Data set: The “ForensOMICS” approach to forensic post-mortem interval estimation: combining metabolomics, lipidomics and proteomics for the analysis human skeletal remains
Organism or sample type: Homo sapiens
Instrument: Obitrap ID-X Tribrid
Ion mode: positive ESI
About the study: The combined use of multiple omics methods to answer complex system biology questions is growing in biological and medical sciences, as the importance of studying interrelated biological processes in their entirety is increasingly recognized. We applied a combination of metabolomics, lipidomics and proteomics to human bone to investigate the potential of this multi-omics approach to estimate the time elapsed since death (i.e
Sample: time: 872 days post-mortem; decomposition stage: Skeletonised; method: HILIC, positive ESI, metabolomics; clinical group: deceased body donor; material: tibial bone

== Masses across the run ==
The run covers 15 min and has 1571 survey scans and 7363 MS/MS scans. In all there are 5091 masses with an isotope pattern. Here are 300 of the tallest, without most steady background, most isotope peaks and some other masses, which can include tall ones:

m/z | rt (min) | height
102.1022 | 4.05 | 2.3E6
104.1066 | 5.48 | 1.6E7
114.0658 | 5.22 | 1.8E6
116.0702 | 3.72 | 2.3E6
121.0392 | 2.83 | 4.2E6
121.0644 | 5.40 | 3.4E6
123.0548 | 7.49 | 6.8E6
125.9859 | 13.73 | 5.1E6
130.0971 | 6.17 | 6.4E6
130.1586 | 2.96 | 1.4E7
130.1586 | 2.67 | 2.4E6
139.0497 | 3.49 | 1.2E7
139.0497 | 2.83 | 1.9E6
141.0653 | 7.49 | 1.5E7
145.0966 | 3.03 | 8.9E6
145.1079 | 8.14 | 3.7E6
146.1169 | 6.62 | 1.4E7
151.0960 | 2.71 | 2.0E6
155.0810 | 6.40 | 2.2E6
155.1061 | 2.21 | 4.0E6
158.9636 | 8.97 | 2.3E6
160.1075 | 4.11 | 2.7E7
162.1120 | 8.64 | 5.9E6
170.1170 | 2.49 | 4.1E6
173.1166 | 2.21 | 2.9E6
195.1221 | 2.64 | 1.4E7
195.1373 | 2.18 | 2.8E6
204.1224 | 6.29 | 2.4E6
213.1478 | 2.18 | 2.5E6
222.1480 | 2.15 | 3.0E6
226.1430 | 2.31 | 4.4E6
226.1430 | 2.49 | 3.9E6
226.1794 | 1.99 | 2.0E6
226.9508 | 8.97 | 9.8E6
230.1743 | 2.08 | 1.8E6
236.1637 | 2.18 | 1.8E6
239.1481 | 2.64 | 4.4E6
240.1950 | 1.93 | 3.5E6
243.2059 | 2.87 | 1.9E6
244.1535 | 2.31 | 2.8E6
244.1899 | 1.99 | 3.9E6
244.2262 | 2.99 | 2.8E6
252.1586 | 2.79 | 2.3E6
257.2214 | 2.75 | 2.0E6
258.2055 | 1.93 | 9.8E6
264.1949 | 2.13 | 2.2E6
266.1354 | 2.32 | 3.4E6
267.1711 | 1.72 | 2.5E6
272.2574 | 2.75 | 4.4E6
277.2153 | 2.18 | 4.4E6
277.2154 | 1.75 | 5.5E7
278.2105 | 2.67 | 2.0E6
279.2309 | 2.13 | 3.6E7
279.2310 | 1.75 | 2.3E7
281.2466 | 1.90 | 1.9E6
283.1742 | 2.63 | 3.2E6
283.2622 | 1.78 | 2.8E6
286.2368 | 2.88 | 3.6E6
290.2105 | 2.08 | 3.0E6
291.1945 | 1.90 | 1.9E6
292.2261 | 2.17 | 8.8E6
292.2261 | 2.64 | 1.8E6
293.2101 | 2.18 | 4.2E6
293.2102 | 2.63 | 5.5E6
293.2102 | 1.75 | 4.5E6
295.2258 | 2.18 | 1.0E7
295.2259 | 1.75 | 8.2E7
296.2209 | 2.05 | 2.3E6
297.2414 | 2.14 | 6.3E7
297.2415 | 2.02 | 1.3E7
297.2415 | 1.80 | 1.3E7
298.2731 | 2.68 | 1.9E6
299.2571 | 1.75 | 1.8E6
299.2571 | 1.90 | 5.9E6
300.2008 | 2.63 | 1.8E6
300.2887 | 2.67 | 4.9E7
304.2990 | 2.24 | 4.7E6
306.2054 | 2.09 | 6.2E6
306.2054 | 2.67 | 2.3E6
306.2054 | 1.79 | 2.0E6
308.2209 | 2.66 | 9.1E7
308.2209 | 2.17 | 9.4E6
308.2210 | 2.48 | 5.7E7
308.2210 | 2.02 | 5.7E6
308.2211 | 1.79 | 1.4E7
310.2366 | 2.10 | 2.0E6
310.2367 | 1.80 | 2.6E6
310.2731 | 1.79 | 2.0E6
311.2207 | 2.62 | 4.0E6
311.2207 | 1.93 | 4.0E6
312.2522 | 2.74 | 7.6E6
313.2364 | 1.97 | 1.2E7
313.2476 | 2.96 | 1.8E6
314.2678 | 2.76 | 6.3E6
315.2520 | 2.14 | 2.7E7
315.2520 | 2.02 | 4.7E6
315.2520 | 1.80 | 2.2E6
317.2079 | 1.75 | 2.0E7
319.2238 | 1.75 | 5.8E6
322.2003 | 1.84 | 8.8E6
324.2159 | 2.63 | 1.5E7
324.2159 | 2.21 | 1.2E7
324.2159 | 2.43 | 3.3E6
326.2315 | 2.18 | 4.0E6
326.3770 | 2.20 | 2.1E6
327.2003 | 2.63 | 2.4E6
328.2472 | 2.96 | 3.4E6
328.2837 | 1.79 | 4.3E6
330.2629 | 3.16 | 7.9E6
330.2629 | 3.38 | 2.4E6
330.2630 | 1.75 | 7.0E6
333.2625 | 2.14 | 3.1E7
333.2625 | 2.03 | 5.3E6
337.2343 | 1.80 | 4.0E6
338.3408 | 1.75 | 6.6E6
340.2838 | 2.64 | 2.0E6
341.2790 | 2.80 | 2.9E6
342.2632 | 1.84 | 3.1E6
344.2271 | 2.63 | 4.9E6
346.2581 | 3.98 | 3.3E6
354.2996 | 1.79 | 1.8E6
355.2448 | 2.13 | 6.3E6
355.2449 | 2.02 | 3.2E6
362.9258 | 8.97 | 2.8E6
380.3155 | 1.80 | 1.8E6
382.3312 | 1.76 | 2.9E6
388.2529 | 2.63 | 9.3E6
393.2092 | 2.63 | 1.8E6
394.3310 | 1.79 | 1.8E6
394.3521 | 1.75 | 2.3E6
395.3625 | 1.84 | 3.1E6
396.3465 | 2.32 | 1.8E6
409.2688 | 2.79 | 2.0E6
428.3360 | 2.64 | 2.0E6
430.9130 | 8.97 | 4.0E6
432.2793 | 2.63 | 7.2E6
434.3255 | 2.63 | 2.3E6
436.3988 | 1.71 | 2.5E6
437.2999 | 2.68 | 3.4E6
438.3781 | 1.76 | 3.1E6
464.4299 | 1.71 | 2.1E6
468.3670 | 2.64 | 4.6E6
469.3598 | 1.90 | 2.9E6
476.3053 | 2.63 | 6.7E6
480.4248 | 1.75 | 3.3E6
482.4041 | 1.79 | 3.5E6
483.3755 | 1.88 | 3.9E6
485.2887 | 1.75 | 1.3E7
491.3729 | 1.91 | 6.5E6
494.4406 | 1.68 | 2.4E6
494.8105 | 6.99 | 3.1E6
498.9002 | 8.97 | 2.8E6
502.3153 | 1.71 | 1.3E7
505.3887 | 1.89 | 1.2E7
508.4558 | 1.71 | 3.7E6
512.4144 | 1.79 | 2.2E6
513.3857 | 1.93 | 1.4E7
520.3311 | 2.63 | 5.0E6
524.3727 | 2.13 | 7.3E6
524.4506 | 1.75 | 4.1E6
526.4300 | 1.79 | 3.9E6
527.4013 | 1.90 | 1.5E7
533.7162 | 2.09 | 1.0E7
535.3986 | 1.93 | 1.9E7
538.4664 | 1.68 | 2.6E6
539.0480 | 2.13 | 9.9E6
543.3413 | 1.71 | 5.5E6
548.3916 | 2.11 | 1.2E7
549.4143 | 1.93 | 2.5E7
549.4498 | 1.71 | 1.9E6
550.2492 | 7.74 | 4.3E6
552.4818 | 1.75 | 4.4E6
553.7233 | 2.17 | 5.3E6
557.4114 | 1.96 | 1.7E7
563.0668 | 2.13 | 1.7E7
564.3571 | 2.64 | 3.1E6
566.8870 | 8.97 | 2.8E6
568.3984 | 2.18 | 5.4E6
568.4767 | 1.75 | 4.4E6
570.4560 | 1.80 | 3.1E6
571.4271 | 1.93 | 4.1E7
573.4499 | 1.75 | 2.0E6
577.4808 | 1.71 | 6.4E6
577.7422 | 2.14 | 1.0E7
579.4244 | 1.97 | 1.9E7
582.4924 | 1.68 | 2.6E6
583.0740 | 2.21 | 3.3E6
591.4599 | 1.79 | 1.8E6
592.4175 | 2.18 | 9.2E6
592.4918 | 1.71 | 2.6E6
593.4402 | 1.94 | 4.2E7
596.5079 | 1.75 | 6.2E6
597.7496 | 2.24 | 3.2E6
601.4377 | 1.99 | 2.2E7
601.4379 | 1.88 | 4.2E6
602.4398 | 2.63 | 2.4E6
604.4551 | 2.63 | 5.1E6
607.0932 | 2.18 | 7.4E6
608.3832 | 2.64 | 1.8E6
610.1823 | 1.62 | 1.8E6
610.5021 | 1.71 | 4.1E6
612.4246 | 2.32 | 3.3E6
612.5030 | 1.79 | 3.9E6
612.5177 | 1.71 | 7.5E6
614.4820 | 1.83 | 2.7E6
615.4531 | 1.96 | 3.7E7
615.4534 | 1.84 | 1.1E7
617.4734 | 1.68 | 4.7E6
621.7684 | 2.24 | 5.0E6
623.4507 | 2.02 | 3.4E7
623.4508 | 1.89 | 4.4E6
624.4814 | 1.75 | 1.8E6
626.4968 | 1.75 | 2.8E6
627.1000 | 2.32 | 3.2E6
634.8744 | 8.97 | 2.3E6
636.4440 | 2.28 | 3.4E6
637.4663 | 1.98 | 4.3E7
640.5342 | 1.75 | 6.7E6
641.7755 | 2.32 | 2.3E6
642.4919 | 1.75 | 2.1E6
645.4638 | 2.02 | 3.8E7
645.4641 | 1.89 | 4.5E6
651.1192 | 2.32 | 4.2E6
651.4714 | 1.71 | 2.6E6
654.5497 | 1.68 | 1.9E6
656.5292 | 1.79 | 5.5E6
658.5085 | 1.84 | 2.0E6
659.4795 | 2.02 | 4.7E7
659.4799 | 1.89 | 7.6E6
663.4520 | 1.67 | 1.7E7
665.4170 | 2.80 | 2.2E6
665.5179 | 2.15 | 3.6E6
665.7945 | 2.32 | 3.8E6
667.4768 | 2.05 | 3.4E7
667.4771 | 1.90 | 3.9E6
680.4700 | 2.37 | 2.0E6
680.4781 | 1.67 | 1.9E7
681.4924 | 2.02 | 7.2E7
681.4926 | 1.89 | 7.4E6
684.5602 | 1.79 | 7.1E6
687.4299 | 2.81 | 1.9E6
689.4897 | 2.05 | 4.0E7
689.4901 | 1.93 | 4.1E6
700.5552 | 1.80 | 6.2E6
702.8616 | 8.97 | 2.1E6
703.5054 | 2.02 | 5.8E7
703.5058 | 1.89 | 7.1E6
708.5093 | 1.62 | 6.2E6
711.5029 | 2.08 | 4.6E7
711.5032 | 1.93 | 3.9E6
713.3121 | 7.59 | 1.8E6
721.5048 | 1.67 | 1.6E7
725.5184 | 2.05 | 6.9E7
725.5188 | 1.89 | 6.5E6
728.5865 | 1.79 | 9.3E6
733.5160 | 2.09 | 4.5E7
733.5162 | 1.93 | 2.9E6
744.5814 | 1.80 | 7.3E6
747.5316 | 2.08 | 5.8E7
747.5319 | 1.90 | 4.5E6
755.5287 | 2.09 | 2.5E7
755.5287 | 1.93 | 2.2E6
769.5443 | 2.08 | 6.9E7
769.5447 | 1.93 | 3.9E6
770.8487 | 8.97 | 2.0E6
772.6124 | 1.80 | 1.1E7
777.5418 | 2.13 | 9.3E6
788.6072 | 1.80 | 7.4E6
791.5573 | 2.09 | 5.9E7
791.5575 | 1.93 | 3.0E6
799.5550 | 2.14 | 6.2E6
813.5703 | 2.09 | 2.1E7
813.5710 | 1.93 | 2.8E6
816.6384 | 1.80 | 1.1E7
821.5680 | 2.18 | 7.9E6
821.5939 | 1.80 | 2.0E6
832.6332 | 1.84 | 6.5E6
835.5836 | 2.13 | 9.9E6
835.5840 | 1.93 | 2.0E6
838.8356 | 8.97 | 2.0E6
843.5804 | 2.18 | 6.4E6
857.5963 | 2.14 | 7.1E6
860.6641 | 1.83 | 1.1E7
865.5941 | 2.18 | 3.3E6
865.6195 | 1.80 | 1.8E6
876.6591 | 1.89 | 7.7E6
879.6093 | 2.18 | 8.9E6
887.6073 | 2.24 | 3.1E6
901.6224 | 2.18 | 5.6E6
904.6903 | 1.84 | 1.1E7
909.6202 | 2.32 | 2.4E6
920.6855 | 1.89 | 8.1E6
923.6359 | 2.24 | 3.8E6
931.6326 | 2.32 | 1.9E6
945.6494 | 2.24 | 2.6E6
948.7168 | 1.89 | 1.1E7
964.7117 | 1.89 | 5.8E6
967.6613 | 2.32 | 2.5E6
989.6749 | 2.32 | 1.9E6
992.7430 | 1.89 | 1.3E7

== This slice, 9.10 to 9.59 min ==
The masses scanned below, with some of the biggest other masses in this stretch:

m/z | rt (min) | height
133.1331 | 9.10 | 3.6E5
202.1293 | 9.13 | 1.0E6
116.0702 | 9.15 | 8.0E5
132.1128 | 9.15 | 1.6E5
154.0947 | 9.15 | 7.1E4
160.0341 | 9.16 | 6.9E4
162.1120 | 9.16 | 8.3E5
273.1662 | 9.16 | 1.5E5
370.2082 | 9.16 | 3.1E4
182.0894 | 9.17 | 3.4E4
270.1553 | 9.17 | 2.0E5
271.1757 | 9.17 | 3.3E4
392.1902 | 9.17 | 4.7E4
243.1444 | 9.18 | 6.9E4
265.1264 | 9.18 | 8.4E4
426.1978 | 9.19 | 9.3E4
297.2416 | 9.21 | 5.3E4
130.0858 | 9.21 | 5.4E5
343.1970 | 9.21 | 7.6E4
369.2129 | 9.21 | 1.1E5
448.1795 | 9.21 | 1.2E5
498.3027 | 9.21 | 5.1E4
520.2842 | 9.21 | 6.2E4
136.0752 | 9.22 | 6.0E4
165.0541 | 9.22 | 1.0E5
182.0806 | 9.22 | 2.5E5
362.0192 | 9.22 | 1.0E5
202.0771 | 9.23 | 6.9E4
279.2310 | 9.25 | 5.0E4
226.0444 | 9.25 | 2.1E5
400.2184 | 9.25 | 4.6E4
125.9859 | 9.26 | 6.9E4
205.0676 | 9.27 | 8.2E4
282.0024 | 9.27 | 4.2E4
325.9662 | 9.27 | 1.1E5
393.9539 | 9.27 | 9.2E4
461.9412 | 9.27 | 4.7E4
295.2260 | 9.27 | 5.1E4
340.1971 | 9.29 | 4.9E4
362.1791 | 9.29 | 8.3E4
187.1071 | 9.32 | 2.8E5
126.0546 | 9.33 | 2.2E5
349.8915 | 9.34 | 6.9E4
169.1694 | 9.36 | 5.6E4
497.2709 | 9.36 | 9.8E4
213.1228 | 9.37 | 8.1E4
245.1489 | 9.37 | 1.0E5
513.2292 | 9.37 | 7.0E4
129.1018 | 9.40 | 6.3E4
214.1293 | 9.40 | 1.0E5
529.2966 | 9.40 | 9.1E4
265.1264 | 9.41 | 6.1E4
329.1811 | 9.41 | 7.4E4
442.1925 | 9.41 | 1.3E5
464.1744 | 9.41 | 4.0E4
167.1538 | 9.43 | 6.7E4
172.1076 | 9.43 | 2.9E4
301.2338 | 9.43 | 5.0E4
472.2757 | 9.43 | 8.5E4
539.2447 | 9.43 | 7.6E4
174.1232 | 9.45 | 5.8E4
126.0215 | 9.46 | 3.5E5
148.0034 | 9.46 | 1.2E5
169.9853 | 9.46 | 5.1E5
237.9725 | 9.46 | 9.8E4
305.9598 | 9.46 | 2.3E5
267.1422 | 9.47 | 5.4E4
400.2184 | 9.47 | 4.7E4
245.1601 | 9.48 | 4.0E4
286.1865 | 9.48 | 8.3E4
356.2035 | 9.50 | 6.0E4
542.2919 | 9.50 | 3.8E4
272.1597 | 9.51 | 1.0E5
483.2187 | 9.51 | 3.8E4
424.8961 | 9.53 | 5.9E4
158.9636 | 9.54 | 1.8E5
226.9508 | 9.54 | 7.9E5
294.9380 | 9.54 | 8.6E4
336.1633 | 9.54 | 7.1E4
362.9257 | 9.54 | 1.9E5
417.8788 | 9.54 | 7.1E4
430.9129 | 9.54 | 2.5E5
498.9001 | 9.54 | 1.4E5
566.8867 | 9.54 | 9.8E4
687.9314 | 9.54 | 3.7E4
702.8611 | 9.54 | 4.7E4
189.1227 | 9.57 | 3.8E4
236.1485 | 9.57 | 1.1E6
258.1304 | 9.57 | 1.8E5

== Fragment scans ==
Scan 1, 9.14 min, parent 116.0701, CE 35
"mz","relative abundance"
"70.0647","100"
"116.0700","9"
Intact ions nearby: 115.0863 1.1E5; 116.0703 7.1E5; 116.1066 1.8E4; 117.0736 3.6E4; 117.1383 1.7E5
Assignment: Likely Proline, O=C(O)C1CCCN1 (C5H9NO2, [M+H]+). This scan alone may not settle the call.
Fragment ions: 116.0700 precursor; 70.0647 C4H8N+ pyrrolinium (proline/pyrrolidine immonium)
Chance of each structure for C5H9NO2 [M+H]+: Proline, O=C(O)C1CCCN1 (75%); 2-(prop-1-enylamino)acetic acid, CC=CNCC(=O)O (3%); none of these (22%)

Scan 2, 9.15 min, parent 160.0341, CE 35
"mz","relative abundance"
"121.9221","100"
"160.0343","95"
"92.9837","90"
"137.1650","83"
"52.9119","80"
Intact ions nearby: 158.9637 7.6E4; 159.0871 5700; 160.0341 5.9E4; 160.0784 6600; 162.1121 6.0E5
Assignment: Elutes with scan 1, and together they fit one molecule, C5H9NO2, as [M+H]+ there and [M+2Na-H]+ here. Without that clue: Reads as inorganic or metal-containing ion.

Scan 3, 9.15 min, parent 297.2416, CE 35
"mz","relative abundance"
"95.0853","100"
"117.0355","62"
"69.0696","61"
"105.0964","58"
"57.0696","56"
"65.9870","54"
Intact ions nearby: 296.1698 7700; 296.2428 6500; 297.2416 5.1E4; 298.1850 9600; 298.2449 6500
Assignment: Best ion formula, uncertain: C18H33O3+.
Fragment ions: 95.0853 C7H11+; 69.0696 C5H9+; 57.0696 C4H9+

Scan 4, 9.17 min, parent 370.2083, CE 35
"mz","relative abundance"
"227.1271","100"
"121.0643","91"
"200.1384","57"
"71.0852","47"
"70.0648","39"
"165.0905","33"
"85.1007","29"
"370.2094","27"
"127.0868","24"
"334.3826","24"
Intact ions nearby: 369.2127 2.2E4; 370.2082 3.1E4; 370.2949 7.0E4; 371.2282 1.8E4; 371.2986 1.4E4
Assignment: No formula scored well. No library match. The spectrum may be mixed.

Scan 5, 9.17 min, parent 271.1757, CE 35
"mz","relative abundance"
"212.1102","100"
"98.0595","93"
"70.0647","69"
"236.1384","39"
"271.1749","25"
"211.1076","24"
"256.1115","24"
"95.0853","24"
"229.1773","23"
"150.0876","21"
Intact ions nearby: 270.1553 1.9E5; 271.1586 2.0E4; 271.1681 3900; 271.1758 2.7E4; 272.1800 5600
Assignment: Likely formula C12H22N4O3 ([M+H]+, ion C12H23N4O3+).
Fragment ions: 271.1749 precursor; 236.1384 C12H18N3O2+ (loss of H2O + NH3); 211.1076 C10H15N2O3+ (loss of C2H8N2); 98.0595 C5H8NO+; 95.0853 C7H11+; 70.0647 C4H8N+
Chance of each structure for C12H22N4O3 [M+H]+: NCCCCC(NC(=O)C1CCCN1C=O)C(N)=O (in silico) (20%); none of these (80%)

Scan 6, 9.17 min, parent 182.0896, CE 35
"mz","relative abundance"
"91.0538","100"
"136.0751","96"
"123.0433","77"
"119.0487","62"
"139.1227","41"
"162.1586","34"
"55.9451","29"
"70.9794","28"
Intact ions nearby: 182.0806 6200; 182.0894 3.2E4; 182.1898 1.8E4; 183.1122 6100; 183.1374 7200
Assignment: The ion is C6H13N3NaO2+. Another ion of the same compound would help confirm this. Some main peaks are unassigned, so the spectrum may be mixed.

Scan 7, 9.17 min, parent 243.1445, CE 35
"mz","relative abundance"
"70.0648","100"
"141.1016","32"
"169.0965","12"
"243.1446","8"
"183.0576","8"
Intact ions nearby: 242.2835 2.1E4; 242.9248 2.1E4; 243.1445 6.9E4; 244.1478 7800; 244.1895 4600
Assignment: Likely formula C10H18N4O3 ([M+H]+, ion C10H19N4O3+). Class: Carboxylic acids and derivatives.
Fragment ions: 243.1446 precursor; 169.0965 C8H13N2O2+ (loss of C2H6N2O); 141.1016 C7H13N2O+; 70.0648 C4H8N+
Chance of each structure for C10H18N4O3 [M+H]+: CC(NC(=O)C1CCCN1)C(=O)NCC(N)=O (in silico) (23%); none of these (77%)

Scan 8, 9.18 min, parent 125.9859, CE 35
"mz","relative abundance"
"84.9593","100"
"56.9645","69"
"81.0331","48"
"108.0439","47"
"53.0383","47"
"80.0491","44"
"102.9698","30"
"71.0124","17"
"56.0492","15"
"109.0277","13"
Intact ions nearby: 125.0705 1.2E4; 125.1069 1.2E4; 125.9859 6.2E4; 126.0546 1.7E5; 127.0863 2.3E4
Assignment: No formula scored well. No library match. The spectrum may be mixed.

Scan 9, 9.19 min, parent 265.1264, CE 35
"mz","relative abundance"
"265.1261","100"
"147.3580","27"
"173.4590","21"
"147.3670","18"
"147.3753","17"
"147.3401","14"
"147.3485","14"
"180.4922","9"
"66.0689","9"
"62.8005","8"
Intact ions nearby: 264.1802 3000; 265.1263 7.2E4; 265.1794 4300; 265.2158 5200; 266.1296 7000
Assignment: Appears at about the same time as scan 7, and the two masses fit one molecule, C10H18N4O3, as [M+H]+ there and [M+Na]+ here. The ion is then C10H18N4NaO3+.

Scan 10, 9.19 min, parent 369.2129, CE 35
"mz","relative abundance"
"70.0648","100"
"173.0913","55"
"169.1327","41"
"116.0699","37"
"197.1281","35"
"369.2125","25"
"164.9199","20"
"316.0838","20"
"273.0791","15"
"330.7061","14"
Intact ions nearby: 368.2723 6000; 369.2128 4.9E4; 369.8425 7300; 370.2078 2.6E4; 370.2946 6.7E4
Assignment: Likely Pro-Val-Gly-Pro, CC(C)C(NC(=O)C1CCCN1)C(=O)NCC(=O)N1CCCC1C(=O)O or a close isomer (C17H28N4O5, [M+H]+).
Fragment ions: 369.2125 precursor; 197.1281 C10H17N2O2+; 173.0913 C7H13N2O3+; 169.1327 C9H17N2O+; 116.0699 C5H10NO2+; 70.0648 C4H8N+

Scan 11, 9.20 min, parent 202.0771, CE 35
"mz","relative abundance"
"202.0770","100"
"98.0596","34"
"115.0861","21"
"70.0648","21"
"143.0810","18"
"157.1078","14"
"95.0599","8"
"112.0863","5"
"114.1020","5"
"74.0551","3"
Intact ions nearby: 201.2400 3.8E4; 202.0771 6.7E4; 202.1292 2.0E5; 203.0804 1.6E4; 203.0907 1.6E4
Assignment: No formula scored well. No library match. The spectrum may be mixed.

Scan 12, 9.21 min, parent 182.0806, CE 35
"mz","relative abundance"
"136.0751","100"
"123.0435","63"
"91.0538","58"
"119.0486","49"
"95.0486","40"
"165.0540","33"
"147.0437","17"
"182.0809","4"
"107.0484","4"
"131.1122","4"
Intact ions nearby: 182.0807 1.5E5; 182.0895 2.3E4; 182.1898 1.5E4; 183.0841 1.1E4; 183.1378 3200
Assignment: Tyrosine, C9H11NO3, [M+H]+, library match (level 2). SMILES NC(Cc1ccc(O)cc1)C(=O)O.
Fragment ions: 182.0809 precursor; 165.0540 C9H9O3+ (loss of NH3); 147.0437 C9H7O2+ (loss of H2O + NH3); 136.0751 C8H10NO+ (loss of CH2O2); 123.0435 C7H7O2+ (loss of C2H5NO); 119.0486 C8H7O+ (loss of CH5NO2); 107.0484 C7H7O+ (loss of C2H5NO2); 95.0486 C6H7O+ (loss of C3H5NO2); 91.0538 C7H7+ (loss of C2H5NO3)

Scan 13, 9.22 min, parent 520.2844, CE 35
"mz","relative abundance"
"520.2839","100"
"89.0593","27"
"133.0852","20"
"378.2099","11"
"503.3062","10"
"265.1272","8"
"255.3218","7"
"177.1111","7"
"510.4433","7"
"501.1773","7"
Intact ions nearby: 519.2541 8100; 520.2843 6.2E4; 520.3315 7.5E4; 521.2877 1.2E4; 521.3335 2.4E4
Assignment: No formula scored well. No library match. The spectrum may be mixed.

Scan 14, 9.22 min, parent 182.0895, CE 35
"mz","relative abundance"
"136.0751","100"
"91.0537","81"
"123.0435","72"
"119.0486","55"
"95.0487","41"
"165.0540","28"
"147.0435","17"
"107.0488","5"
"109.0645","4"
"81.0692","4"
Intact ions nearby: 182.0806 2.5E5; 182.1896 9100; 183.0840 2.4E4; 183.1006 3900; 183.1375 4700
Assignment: The ion is C6H13N3NaO2+. Another ion of the same compound would help confirm this. Some main peaks are unassigned, so the spectrum may be mixed. The spectrum may be mixed.

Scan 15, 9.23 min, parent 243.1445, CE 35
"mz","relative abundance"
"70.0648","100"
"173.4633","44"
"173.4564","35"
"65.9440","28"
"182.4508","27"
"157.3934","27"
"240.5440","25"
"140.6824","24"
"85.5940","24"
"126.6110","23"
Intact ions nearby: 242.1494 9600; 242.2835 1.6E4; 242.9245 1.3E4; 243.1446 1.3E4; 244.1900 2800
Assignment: The ion is C10H19N4O3+. This scan alone may not settle the call. Some main peaks are unassigned, so the spectrum may be mixed. The spectrum may be mixed.

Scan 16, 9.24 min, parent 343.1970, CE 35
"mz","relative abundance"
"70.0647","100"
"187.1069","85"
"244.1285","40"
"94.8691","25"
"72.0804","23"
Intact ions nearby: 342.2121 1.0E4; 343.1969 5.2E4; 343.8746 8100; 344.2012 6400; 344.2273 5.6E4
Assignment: Likely formula C15H26N4O5 ([M+H]+, ion C15H27N4O5+).
Fragment ions: 244.1285 C10H18N3O4+ (loss of C5H9NO); 187.1069 C8H15N2O3+; 72.0804 C4H10N+; 70.0647 C4H8N+
Chance of each structure for C15H26N4O5 [M+H]+: CC(NC(=O)C1CCCN1C(=O)CNC(=O)C(N)C(C)C)C(=O)O (in silico) (13%); CC(NC(=O)C(N)C(C)C)C(=O)N1CCCC1C(=O)NCC(=O)O (8%); none of these (79%)

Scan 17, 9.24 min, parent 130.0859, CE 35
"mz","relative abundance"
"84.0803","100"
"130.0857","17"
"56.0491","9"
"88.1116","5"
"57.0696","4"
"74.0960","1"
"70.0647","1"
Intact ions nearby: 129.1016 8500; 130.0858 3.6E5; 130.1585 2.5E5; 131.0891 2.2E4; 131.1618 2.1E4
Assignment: Likely formula C6H11NO2 ([M+H]+, ion C6H12NO2+).
Fragment ions: 130.0857 precursor; 84.0803 C5H10N+ (loss of CH2O2); 57.0696 C4H9+ (loss of C2H3NO2); 56.0491 C3H6N+ (loss of C3H6O2)
Chance of each structure for C6H11NO2 [M+H]+: Pipecolic acid, O=C(O)C1CCCCN1 (37%); cycloleucine, NC1(C(=O)O)CCCC1 (4%); N-Methyl-L-proline, CN1CCCC1C(=O)O (4%); none of these (55%)

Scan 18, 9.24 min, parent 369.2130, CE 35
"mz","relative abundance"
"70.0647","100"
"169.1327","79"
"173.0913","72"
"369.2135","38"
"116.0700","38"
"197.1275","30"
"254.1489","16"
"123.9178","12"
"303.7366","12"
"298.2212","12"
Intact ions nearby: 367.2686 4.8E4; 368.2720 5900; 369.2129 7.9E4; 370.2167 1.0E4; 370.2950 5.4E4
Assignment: Likely Pro-Val-Gly-Pro, CC(C)C(NC(=O)C1CCCN1)C(=O)NCC(=O)N1CCCC1C(=O)O or a close isomer (C17H28N4O5, [M+H]+).
Fragment ions: 369.2135 precursor; 254.1489 C12H20N3O3+; 197.1275 C10H17N2O2+; 173.0913 C7H13N2O3+; 169.1327 C9H17N2O+; 116.0700 C5H10NO2+; 70.0647 C4H8N+

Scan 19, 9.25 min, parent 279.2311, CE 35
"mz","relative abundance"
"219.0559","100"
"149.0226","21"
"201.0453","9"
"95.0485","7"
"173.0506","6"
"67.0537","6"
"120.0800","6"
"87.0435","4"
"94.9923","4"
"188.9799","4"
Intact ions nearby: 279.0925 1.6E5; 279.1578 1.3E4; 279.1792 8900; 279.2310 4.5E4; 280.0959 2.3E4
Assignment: Best ion formula, uncertain: C18H31O2+. The call may need more than this one scan. The spectrum may be mixed.

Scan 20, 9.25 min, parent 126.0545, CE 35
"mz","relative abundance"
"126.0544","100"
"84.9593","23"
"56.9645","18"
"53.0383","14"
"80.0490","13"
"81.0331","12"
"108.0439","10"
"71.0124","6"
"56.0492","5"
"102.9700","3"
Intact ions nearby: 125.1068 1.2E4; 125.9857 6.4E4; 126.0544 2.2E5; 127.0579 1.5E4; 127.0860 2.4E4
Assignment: The ion is C6H8NO2+. Possibly formed in the source.
Fragment ions: 126.0544 precursor; 108.0439 C6H6NO+ (loss of H2O); 81.0331 C5H5O+ (loss of CH3NO); 80.0490 C5H6N+ (loss of CH2O2); 71.0124 C3H3O2+ (loss of C3H5N); 56.0492 C3H6N+ (loss of C3H2O2); 53.0383 C4H5+ (loss of C2H3NO2)

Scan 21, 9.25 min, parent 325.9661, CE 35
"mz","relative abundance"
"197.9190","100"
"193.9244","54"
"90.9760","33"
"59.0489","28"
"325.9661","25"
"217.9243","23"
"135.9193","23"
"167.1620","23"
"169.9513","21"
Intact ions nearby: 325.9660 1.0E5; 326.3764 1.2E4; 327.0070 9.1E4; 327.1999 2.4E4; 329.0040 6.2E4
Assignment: Reads as inorganic or metal-containing ion.

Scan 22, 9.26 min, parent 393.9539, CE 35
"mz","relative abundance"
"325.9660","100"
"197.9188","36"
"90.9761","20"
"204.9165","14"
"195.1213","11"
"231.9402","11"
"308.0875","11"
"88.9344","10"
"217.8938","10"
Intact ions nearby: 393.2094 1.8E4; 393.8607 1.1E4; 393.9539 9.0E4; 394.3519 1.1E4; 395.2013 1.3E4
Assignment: Reads as inorganic or metal-containing ion.

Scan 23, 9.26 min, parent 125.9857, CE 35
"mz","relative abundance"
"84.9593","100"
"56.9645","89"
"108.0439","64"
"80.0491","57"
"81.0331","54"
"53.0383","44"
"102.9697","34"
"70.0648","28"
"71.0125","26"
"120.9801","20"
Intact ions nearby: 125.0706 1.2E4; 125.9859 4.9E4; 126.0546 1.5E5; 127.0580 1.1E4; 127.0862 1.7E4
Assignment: No formula scored well. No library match. The spectrum may be mixed.

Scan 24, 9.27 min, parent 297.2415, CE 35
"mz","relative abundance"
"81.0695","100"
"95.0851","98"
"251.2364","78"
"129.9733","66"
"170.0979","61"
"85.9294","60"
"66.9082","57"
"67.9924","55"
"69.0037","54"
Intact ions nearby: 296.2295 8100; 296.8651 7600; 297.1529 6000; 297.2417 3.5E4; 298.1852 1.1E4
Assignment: The ion is C18H33O3+. Some main peaks are unassigned, so the spectrum may be mixed.

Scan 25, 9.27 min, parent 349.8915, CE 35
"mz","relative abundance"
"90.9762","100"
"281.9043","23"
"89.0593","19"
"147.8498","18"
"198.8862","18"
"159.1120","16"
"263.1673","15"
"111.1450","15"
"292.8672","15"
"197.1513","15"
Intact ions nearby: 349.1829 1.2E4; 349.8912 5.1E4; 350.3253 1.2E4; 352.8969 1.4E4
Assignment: Reads as inorganic or metal-containing ion. This scan alone may not settle the call.

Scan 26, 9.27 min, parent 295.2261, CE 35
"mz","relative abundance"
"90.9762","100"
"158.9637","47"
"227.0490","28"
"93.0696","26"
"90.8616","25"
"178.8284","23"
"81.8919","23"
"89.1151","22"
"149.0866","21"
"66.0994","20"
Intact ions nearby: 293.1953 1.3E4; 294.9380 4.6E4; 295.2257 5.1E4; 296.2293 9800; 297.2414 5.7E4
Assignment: Best ion formula, uncertain: C18H31O3+. This scan alone may not settle the call. Some main peaks are unassigned, so the spectrum may be mixed.

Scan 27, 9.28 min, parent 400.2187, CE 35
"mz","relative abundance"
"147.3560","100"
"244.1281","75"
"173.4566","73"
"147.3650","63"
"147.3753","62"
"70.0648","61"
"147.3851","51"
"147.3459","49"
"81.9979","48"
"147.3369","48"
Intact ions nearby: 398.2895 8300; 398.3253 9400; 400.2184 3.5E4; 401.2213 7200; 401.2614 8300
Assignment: The ion is C17H30N5O6+. This scan alone may not settle the call. Some main peaks are unassigned, so the spectrum may be mixed.

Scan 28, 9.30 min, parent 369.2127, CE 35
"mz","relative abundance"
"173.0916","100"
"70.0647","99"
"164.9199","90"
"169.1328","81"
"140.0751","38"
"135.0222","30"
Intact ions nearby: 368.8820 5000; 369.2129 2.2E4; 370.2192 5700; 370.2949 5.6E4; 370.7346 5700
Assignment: [M+H]+ of C17H28N4O5; a weak lead is Pro-Val-Gly-Pro, CC(C)C(NC(=O)C1CCCN1)C(=O)NCC(=O)N1CCCC1C(=O)O or something close to it. Class: Polypeptides. This scan alone may not settle the call.
Fragment ions: 173.0916 C7H13N2O3+; 169.1328 C9H17N2O+; 70.0647 C4H8N+

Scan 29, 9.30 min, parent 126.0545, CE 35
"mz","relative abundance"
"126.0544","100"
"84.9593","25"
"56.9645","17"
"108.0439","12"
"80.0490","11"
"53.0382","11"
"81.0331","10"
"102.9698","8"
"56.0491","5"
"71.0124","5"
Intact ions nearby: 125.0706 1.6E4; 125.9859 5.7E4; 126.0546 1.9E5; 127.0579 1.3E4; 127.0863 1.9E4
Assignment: Likely formula C6H7NO2 ([M+H]+, ion C6H8NO2+).
Fragment ions: 126.0544 precursor; 108.0439 C6H6NO+ (loss of H2O); 81.0331 C5H5O+ (loss of CH3NO); 80.0490 C5H6N+ (loss of CH2O2); 71.0124 C3H3O2+ (loss of C3H5N); 56.0491 C3H6N+ (loss of C3H2O2); 53.0382 C4H5+ (loss of C2H3NO2)
Chance of each structure for C6H7NO2 [M+H]+: 2-methyl-4H-1,4-oxazepin-5-one, CC1=CNC(=O)C=CO1 (5%); 5-hydroxy-2-methyl-3H-pyridin-4-one, CC1=NC=C(O)C(=O)C1 (4%); 5-hydroxy-6-methyl-3H-pyridin-4-one, CC1=C(O)C(=O)CC=N1 (3%); none of these (88%)

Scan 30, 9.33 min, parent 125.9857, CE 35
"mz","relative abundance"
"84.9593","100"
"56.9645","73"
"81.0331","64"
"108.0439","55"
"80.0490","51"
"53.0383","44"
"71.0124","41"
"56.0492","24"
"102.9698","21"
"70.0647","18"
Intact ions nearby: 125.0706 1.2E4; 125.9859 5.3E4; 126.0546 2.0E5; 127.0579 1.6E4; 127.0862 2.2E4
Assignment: No formula scored well. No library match. The spectrum may be mixed.

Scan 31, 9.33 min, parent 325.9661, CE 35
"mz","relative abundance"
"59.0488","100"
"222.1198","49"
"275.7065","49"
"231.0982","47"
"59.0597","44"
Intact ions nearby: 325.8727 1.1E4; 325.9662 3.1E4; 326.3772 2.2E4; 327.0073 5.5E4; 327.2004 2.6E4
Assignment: Best ion formula, uncertain: C7H10ClKNO9+. This scan alone may not settle the call. The spectrum may be mixed.

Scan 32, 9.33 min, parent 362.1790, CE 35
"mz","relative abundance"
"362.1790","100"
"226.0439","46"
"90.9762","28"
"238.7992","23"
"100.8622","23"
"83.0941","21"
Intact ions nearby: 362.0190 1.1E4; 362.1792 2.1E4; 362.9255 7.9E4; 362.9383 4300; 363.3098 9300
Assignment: Best ion formula, uncertain: C15H25N5NaO4+. This scan alone may not settle the call. Some main peaks are unassigned, so the spectrum may be mixed.

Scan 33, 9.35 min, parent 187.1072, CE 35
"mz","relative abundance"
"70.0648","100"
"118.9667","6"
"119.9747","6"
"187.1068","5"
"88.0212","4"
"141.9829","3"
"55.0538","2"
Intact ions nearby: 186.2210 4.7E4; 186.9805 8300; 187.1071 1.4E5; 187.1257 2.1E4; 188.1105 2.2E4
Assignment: Likely formula C8H14N2O3 ([M+H]+, ion C8H15N2O3+).
Fragment ions: 187.1068 precursor; 70.0648 C4H8N+
Chance of each structure for C8H14N2O3 [M+H]+: H-pro-ala-oh, CC(NC(=O)C1CCCN1)C(=O)O (38%); Alanyl-proline, CC(N)C(=O)N1CCCC1C(=O)O (4%); none of these (58%)

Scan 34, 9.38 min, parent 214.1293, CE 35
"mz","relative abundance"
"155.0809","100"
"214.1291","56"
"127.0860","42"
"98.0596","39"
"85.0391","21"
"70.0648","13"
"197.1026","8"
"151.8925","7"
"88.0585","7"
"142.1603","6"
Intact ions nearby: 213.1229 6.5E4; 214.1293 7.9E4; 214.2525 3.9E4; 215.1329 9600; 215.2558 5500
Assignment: Likely formula C8H15N5O2 ([M+H]+, ion C8H16N5O2+).
Fragment ions: 214.1291 precursor; 197.1026 C8H13N4O2+ (loss of NH3); 155.0809 C7H11N2O2+ (loss of CH5N3); 127.0860 C6H11N2O+ (loss of C2H5N3O); 98.0596 C5H8NO+; 85.0391 C3H5N2O+; 70.0648 C4H8N+
Chance of each structure for C8H15N5O2 [M+H]+: 2-[3-[(2S)-3,6-dioxopiperazin-2-yl]propyl]guanidine, NC(N)=NCCCC1NC(=O)CNC1=O (46%); none of these (54%)

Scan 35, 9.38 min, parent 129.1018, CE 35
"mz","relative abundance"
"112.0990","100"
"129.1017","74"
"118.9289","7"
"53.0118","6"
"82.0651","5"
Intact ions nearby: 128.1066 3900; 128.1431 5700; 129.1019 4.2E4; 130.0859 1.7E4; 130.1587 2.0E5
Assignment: The ion is C6H13N2O+. Possibly formed in the source.
Fragment ions: 129.1017 precursor; 82.0651 C5H8N+ (loss of CH5NO)

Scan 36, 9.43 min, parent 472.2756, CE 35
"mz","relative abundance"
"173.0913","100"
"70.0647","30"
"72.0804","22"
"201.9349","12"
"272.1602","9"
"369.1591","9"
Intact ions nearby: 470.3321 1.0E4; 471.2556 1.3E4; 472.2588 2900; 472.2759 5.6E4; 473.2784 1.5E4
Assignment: Likely formula C21H37N5O7 ([M+H]+, ion C21H38N5O7+). Class: Polypeptides. This scan alone may not settle the call.
Fragment ions: 173.0913 C7H13N2O3+; 72.0804 C4H10N+; 70.0647 C4H8N+
Chance of each structure for C21H37N5O7 [M+H]+: CC(C)C(NC(=O)C(N)C(C)O)C(=O)NC(C(=O)N1CCCC1C(=O)NCC(=O)O)C(C)C (5%); CC(C)C(N)C(=O)NC(C(=O)NC(C(=O)N1CCCC1C(=O)NCC(=O)O)C(C)C)C(C)O (in silico) (4%); CCC(C)C(N)C(=O)NC(CO)C(=O)NC(C(=O)N1CCCC1C(=O)NCC(=O)O)C(C)C (in silico) (4%); none of these (87%)

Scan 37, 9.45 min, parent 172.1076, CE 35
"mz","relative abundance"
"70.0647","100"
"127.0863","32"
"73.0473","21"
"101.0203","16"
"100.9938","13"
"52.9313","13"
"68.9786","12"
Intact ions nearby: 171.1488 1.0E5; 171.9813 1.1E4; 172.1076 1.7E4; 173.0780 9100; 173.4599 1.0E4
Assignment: Likely formula C7H13N3O2 ([M+H]+, ion C7H14N3O2+). The spectrum may be mixed.
Fragment ions: 127.0863 C6H11N2O+ (loss of CH3NO); 70.0647 C4H8N+
Chance of each structure: 8-amino-[1,4]diazonane-2,5-dione, NC1CCCNC(=O)CNC1=O as [M+H]+ (20%); Cyclo-prolylglycine, O=C1NCC(=O)N2CCCC12 as [M+NH4]+ (13%); 3-(3-aminopropyl)piperazine-2,5-dione, NCCCC1NC(=O)CNC1=O as [M+H]+ (10%); none of these (57%)

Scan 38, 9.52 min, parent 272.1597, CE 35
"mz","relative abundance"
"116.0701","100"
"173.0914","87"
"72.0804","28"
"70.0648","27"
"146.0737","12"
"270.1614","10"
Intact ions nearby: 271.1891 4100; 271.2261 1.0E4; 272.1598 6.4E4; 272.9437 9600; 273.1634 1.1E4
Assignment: The ion is C12H22N3O4+.
Fragment ions: 173.0914 C7H13N2O3+ (loss of C5H9NO); 116.0701 C5H10NO2+; 72.0804 C4H10N+; 70.0648 C4H8N+

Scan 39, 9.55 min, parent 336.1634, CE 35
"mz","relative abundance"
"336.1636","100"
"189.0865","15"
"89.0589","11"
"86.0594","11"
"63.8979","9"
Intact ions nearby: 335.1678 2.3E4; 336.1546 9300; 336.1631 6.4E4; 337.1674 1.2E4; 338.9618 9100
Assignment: Likely formula C13H23N5O4 ([M+Na]+, ion C13H23N5NaO4+). Another ion of the same compound would help confirm this.
Fragment ions: 336.1636 precursor; 189.0865 C7H13N2O4+; 89.0589 C4H9O2+; 86.0594 C4H8NO+

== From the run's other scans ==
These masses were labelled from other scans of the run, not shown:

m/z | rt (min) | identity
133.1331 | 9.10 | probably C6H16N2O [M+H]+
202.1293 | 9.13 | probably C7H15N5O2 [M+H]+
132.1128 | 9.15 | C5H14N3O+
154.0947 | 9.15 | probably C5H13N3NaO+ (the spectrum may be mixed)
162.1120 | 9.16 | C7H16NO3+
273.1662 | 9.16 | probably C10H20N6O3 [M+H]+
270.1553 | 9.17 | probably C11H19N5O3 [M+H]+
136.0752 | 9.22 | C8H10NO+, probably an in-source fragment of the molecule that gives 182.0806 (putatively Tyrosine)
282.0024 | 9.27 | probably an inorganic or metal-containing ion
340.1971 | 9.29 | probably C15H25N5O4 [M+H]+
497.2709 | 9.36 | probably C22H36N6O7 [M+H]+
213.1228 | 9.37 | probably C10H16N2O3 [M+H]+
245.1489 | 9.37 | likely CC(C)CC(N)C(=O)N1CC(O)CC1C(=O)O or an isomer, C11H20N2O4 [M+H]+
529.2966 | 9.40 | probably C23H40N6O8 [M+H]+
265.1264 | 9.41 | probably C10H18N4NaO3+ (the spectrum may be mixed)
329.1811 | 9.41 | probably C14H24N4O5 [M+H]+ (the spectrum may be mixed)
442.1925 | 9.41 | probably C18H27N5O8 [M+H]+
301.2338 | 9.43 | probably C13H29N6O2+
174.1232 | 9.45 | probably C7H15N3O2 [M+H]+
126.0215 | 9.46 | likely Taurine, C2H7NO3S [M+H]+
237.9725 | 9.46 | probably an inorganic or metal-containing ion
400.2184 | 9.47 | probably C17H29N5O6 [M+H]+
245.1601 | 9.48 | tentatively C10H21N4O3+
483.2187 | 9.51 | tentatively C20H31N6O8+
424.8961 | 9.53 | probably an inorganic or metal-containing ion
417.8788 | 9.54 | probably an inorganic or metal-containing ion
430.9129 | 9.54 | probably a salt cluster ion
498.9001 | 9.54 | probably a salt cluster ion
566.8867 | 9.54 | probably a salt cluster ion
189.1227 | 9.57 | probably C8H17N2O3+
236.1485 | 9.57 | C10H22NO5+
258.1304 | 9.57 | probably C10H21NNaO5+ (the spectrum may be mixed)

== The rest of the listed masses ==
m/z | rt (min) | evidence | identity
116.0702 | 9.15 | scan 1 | likely Proline, C5H9NO2 [M+H]+
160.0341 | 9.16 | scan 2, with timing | probably [M+2Na-H]+ of the molecule that gives 116.0702 (likely Proline)
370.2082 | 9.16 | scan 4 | unassigned
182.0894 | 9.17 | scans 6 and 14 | probably C6H13N3NaO2+ (the spectrum may be mixed)
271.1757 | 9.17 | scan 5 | probably C12H22N4O3 [M+H]+
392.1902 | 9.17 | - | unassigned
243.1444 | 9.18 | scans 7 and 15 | probably C10H18N4O3 [M+H]+
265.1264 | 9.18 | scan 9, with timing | probably [M+Na]+ of the molecule that gives 243.1444 (C10H18N4O3)
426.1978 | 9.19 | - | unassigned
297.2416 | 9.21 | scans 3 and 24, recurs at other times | tentatively C18H33O3+ (perhaps background, or a peak's tail)
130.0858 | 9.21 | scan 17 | probably C6H11NO2 [M+H]+
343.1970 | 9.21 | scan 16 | probably C15H26N4O5 [M+H]+
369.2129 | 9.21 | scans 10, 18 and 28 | likely Pro-Val-Gly-Pro or an isomer, C17H28N4O5 [M+H]+
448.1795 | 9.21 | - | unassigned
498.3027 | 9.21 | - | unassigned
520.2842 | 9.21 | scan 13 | unassigned
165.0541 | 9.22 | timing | probably [M+H-NH3]+ of the molecule that gives 182.0806 (putatively Tyrosine)
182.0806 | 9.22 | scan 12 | putatively Tyrosine, C9H11NO3 [M+H]+
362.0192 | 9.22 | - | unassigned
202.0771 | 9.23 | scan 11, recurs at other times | unassigned (perhaps background, or a peak's tail)
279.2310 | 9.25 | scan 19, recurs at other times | tentatively C18H31O2+ (the spectrum may be mixed) (perhaps background, or a peak's tail)
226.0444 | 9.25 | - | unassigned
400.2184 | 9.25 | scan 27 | probably C17H30N5O6+ (the spectrum may be mixed)
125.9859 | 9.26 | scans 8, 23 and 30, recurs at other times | unassigned (perhaps background, or a peak's tail)
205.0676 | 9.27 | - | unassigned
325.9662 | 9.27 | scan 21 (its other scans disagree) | probably an inorganic or metal-containing ion
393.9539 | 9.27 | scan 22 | probably an inorganic or metal-containing ion
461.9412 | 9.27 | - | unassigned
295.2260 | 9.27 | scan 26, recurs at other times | tentatively C18H31O3+ (the spectrum may be mixed) (perhaps background, or a peak's tail)
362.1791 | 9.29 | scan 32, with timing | probably [M+Na]+ of the molecule that gives 340.1971 (C15H25N5O4)
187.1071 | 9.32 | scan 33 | probably C8H14N2O3 [M+H]+
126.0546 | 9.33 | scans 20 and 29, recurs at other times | probably C6H7NO2 [M+H]+ (perhaps background, or a peak's tail)
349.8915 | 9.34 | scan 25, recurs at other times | probably an inorganic or metal-containing ion (perhaps background, or a peak's tail)
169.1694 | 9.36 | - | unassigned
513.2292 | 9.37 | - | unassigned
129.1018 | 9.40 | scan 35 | C6H13N2O+
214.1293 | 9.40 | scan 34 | probably C8H15N5O2 [M+H]+
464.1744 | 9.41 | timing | probably [M+Na]+ of the molecule that gives 442.1925 (C18H27N5O8)
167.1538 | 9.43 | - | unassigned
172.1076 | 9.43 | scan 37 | probably C7H13N3O2 [M+H]+ (the spectrum may be mixed)
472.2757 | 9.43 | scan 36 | probably C21H37N5O7 [M+H]+
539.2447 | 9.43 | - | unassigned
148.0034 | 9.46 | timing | probably [M+Na]+ of the molecule that gives 126.0215 (likely Taurine)
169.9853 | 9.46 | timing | probably [M+2Na-H]+ of the molecule that gives 126.0215 (likely Taurine)
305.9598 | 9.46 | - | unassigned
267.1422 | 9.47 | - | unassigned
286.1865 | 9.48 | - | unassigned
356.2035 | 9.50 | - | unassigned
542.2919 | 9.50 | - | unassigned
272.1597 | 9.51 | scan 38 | C12H22N3O4+
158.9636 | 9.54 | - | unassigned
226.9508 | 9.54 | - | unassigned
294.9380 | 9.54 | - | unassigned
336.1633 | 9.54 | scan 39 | probably C13H23N5O4 [M+Na]+
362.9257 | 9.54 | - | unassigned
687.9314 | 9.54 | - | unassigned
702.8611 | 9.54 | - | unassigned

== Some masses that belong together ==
- At 9.15 min, 2 masses probably come from one molecule, likely Proline (C5H9NO2): 116.0702 [M+H]+ and 160.0341 [M+2Na-H]+.
- At 9.18 min, 2 masses probably come from one molecule, C10H18N4O3: 243.1444 [M+H]+ and 265.1264 [M+Na]+.
- At 9.22 min, 3 masses probably come from one molecule, putatively Tyrosine (C9H11NO3): 182.0806 [M+H]+, 165.0541 [M+H-NH3]+ and 136.0752 fragment.
- At 9.29 min, 2 masses probably come from one molecule, C15H25N5O4: 340.1971 [M+H]+ and 362.1791 [M+Na]+.
- At 9.41 min, 2 masses probably come from one molecule, C18H27N5O8: 442.1925 [M+H]+ and 464.1744 [M+Na]+.
- At 9.46 min, 3 masses probably come from one molecule, likely Taurine (C2H7NO3S): 126.0215 [M+H]+, 148.0034 [M+Na]+ and 169.9853 [M+2Na-H]+.